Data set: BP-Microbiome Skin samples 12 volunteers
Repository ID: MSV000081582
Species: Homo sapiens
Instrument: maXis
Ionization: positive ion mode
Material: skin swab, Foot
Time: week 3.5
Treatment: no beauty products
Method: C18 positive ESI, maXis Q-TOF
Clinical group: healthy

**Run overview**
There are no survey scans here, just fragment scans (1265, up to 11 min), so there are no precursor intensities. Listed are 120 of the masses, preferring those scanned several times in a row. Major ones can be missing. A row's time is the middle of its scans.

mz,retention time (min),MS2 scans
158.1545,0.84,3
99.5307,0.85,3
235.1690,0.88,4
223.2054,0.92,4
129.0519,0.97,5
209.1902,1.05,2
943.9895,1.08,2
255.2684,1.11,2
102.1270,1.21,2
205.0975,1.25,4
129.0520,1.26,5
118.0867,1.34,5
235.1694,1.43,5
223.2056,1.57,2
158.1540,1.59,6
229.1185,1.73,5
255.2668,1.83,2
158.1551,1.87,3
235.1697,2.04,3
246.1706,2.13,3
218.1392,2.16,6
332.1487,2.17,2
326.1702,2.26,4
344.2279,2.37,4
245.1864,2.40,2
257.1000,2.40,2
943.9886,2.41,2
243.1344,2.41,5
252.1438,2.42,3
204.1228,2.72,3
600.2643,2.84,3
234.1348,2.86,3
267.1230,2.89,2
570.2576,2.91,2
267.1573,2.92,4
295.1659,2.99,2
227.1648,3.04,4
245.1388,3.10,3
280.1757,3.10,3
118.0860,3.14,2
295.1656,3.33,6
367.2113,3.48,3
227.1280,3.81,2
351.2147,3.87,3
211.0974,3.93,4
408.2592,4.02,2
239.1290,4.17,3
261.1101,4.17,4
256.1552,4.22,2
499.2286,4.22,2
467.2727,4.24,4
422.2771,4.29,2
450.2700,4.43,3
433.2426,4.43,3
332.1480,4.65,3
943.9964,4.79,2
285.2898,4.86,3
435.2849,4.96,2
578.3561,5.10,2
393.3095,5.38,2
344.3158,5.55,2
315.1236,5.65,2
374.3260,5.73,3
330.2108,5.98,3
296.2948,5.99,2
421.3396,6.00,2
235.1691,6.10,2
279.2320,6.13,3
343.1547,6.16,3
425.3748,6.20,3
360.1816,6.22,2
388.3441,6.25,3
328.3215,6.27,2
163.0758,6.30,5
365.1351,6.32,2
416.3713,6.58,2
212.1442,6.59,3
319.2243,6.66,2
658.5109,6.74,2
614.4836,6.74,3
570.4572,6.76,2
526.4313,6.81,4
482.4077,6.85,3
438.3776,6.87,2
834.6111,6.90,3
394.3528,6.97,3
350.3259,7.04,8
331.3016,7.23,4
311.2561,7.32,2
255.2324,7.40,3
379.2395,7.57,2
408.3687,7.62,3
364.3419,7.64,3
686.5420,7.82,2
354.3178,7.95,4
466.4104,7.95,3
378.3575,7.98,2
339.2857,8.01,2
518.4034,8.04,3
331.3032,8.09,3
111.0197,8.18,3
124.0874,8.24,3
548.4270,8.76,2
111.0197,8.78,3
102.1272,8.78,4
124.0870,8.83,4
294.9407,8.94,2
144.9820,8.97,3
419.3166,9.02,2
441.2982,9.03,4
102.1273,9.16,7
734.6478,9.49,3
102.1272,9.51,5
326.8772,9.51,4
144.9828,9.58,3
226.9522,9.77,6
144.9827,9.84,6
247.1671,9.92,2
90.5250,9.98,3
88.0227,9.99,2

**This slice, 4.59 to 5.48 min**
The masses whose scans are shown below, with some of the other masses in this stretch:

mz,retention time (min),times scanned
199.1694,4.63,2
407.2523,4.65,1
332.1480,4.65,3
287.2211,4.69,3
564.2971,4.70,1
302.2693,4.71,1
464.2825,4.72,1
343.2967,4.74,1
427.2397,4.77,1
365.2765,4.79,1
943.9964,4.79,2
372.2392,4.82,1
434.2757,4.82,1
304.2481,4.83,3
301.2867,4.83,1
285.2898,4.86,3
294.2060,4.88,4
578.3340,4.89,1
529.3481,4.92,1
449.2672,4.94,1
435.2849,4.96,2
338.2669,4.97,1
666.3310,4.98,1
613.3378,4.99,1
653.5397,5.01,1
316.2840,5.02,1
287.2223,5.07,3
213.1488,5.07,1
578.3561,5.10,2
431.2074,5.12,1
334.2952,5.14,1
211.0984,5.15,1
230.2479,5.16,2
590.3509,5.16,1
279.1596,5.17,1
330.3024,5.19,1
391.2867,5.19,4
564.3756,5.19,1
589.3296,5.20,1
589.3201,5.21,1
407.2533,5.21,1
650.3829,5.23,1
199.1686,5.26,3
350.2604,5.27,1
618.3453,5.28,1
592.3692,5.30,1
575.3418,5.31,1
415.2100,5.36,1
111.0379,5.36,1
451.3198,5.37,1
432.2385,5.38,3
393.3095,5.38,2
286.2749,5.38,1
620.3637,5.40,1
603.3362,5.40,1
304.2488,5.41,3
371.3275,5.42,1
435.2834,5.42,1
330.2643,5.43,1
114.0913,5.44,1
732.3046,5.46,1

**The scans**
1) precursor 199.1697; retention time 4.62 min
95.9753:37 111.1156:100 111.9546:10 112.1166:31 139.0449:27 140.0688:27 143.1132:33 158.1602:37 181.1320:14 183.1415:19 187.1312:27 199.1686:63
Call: Best ion formula, uncertain: C12H23O2+. Some main peaks are unassigned, so the spectrum may be mixed.

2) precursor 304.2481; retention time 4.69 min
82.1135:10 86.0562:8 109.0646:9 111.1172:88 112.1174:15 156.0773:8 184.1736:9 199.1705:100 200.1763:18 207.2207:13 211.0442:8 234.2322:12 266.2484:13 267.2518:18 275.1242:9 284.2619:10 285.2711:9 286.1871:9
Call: Best ion formula, uncertain: C16H34NO4+. (p = 0.66).
Peaks:
  199.1705 C12H23O2+
  111.1172 C8H15+
  109.0646 C7H9O+

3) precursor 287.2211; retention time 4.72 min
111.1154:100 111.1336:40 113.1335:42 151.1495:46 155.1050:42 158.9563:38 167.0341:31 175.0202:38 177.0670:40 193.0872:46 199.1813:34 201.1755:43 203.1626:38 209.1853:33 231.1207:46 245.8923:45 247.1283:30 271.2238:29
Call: By mass alone: 113.1335 C8H17+, 111.1154 C8H15+.

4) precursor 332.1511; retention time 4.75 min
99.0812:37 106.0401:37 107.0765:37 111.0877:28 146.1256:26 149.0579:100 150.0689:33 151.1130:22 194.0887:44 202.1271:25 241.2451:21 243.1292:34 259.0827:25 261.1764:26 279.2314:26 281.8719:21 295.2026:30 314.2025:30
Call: Best ion formula, uncertain: C18H22NO5+. This scan alone may not settle the call. Some main peaks are unassigned, so the spectrum may be mixed.

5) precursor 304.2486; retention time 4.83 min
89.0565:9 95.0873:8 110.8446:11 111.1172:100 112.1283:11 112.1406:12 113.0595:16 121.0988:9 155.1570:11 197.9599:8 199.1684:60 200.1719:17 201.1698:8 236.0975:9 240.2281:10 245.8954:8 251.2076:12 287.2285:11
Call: Best ion formula, uncertain: C16H34NO4+. (p = 0.66).
Peaks:
  199.1684 C12H23O2+
  113.0595 C6H9O2+
  111.1172 C8H15+

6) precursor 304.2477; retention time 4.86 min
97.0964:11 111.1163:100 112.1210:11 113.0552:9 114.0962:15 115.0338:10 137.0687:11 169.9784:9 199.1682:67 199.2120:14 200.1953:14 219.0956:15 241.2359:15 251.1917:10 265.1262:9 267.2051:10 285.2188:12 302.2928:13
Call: Best ion formula, uncertain: C16H34NO4+. (p = 0.66).
Peaks:
  199.1682 C12H23O2+
  111.1163 C8H15+

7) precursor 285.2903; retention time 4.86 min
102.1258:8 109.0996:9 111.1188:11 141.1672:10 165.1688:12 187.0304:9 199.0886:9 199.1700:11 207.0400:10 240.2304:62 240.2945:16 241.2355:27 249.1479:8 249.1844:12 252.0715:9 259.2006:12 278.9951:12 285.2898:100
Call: Best ion formula, uncertain: C17H37N2O+.

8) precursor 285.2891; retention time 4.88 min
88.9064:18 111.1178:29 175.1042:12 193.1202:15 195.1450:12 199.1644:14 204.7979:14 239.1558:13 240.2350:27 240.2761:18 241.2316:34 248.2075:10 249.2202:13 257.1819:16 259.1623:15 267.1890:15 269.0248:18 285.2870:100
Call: The ion is C17H37N2O+. This scan alone may not settle the call. Some main peaks are unassigned, so the spectrum may be mixed.

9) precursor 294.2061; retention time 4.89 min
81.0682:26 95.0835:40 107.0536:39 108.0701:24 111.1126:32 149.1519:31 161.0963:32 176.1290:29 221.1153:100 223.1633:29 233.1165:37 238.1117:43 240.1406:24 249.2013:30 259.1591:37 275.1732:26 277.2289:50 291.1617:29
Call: Best ion formula, uncertain: C17H28NO3+. Some main peaks are unassigned, so the spectrum may be mixed.

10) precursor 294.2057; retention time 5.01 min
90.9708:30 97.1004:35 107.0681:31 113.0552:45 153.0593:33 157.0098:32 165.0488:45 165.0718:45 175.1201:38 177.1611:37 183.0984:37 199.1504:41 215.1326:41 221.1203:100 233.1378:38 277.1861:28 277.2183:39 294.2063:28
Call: Best ion formula, uncertain: C17H28NO3+. Some main peaks are unassigned, so the spectrum may be mixed.

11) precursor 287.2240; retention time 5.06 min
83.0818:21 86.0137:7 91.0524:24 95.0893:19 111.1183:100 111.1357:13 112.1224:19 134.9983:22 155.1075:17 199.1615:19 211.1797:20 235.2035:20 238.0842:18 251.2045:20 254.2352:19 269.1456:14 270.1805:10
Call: Best ion formula, uncertain: C16H31O4+. This scan alone may not settle the call. Some main peaks are unassigned, so the spectrum may be mixed.

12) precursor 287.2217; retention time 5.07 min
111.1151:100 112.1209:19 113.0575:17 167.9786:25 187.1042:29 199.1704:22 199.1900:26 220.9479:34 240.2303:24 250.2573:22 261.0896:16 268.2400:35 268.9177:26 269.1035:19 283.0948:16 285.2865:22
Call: Best ion formula, uncertain: C16H31O4+. Some main peaks are unassigned, so the spectrum may be mixed.

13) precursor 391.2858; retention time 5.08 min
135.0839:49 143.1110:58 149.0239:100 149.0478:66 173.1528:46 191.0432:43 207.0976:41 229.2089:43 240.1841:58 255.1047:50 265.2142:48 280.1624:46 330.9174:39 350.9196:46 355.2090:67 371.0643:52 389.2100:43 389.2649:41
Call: Best ion formula, uncertain: C24H39O4+. Some main peaks are unassigned, so the spectrum may be mixed.

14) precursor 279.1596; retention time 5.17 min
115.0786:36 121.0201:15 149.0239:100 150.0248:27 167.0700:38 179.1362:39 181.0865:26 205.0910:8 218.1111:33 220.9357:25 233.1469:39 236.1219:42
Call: Likely formula C16H22O4 ([M+H]+, ion C16H23O4+).

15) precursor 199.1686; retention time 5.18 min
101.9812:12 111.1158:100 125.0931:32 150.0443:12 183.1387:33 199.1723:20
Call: Likely formula C12H22O2 ([M+H]+, ion C12H23O2+). (p = 0.73).
Peaks:
  183.1387 C11H19O2+
  111.1158 C8H15+
Structure candidates for C12H22O2 [M+H]+, most likely first:
  1-Octen-3-yl butyrate, C=CC(CCCCC)OC(=O)CCC, p=0.25
  something else, p=0.75

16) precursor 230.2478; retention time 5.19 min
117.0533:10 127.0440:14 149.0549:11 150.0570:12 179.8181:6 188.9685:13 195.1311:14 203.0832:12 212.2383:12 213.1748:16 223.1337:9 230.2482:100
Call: Best ion formula, uncertain: C14H32NO+. This scan alone may not settle the call.

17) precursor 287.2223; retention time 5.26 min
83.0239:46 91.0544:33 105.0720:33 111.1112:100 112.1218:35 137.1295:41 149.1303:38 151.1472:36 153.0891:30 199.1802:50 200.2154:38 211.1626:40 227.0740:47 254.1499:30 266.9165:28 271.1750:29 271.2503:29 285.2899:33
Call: Best ion formula, uncertain: C16H31O4+. This scan alone may not settle the call. Some main peaks are unassigned, so the spectrum may be mixed.

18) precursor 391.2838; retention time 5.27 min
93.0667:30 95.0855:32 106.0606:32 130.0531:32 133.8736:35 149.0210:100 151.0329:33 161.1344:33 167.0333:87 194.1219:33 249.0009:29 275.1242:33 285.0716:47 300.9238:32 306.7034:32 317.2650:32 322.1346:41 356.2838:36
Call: Best ion formula, uncertain: C24H39O4+. Some main peaks are unassigned, so the spectrum may be mixed.

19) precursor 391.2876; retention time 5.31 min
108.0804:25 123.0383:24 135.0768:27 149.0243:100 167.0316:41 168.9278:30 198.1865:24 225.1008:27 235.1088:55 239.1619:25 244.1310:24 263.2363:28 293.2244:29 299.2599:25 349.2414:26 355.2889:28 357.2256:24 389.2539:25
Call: Best ion formula, uncertain: C24H39O4+. This scan alone may not settle the call. Some main peaks are unassigned, so the spectrum may be mixed.

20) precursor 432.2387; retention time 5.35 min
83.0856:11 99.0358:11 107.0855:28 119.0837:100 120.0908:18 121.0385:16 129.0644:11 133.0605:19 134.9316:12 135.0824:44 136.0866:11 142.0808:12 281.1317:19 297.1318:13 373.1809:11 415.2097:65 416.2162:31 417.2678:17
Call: The ion is C24H34NO6+. This scan alone may not settle the call. Some main peaks are unassigned, so the spectrum may be mixed.

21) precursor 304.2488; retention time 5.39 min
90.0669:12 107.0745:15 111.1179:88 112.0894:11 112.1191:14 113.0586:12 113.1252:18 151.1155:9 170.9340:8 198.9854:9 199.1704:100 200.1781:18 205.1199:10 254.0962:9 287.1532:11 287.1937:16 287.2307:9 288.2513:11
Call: By mass alone: 111.1179 C8H15+. Formula candidates: C16H34NO4+, score 0.46.

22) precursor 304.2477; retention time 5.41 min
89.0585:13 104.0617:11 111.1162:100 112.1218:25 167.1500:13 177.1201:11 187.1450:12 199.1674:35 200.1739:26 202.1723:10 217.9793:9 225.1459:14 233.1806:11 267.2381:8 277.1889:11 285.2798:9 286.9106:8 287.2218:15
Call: Best ion formula, uncertain: C16H34NO4+. (p = 0.53).
Peaks:
  287.2218 C16H31O4+
  199.1674 C12H23O2+
  111.1162 C8H15+

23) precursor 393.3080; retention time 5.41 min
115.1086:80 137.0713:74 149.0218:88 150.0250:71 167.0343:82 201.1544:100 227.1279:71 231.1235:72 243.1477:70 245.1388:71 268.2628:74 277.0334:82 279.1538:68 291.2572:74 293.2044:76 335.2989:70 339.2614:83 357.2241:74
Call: The ion is C21H42N2NaO3+. Another ion of the same compound would help confirm this. Some main peaks are unassigned, so the spectrum may be mixed.

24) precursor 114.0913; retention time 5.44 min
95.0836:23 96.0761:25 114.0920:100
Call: The ion is C6H12NO+. This scan alone may not settle the call.

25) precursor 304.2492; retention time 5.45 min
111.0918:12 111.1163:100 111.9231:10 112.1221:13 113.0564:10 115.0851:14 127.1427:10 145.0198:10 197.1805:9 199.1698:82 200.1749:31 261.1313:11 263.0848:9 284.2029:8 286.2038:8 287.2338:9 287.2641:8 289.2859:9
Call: Best ion formula, uncertain: C16H34NO4+. (p = 0.66).
Peaks:
  199.1698 C12H23O2+
  111.1163 C8H15+

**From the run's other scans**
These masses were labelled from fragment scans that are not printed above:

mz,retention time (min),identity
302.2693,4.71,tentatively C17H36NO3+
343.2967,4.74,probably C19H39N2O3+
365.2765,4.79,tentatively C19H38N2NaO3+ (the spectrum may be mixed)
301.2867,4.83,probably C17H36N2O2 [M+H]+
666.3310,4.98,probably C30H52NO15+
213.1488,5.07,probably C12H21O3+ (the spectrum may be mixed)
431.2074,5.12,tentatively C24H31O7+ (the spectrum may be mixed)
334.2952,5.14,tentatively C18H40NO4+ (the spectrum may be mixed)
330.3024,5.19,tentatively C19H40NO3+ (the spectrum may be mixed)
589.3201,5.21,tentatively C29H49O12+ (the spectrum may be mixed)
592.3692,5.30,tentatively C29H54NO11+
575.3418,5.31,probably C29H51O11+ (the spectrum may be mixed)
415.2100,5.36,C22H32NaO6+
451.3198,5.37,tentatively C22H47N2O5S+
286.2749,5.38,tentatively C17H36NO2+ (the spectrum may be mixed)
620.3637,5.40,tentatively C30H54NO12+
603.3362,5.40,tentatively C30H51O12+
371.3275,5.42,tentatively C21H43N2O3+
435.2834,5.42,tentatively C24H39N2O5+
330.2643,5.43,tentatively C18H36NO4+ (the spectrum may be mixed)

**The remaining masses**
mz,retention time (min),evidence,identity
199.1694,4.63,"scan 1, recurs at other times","tentatively C12H23O2+ (the spectrum may be mixed) (perhaps background, or a peak's tail)"
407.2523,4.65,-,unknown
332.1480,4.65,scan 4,tentatively C18H22NO5+ (the spectrum may be mixed)
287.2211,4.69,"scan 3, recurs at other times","unknown (perhaps background, or a peak's tail)"
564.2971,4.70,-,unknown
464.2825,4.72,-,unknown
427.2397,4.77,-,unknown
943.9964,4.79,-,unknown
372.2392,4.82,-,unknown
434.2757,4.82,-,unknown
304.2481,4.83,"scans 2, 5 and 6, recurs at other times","tentatively C16H34NO4+ (perhaps background, or a peak's tail)"
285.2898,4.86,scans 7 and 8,tentatively C17H37N2O+
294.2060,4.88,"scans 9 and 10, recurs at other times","tentatively C17H28NO3+ (the spectrum may be mixed) (perhaps background, or a peak's tail)"
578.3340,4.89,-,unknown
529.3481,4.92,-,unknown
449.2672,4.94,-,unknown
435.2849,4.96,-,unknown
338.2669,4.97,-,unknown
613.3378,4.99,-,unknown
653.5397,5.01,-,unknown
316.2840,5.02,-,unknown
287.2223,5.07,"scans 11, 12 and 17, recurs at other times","tentatively C16H31O4+ (the spectrum may be mixed) (perhaps background, or a peak's tail)"
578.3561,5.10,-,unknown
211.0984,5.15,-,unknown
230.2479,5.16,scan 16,tentatively C14H32NO+
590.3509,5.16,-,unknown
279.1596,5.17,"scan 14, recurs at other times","probably C16H22O4 [M+H]+ (perhaps background, or a peak's tail)"
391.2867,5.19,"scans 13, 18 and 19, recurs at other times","tentatively C24H39O4+ (the spectrum may be mixed) (perhaps background, or a peak's tail)"
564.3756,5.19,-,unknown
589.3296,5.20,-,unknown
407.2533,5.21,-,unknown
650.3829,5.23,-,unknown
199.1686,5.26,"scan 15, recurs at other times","probably C12H22O2 [M+H]+ (perhaps background, or a peak's tail)"
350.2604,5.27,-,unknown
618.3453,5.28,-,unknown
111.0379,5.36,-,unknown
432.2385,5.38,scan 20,probably C24H34NO6+ (the spectrum may be mixed)
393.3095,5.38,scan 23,probably C21H42N2NaO3+ (the spectrum may be mixed)
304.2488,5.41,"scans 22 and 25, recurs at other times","tentatively C16H34NO4+ (perhaps background, or a peak's tail)"
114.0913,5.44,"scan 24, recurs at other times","probably C6H12NO+ (perhaps background, or a peak's tail)"
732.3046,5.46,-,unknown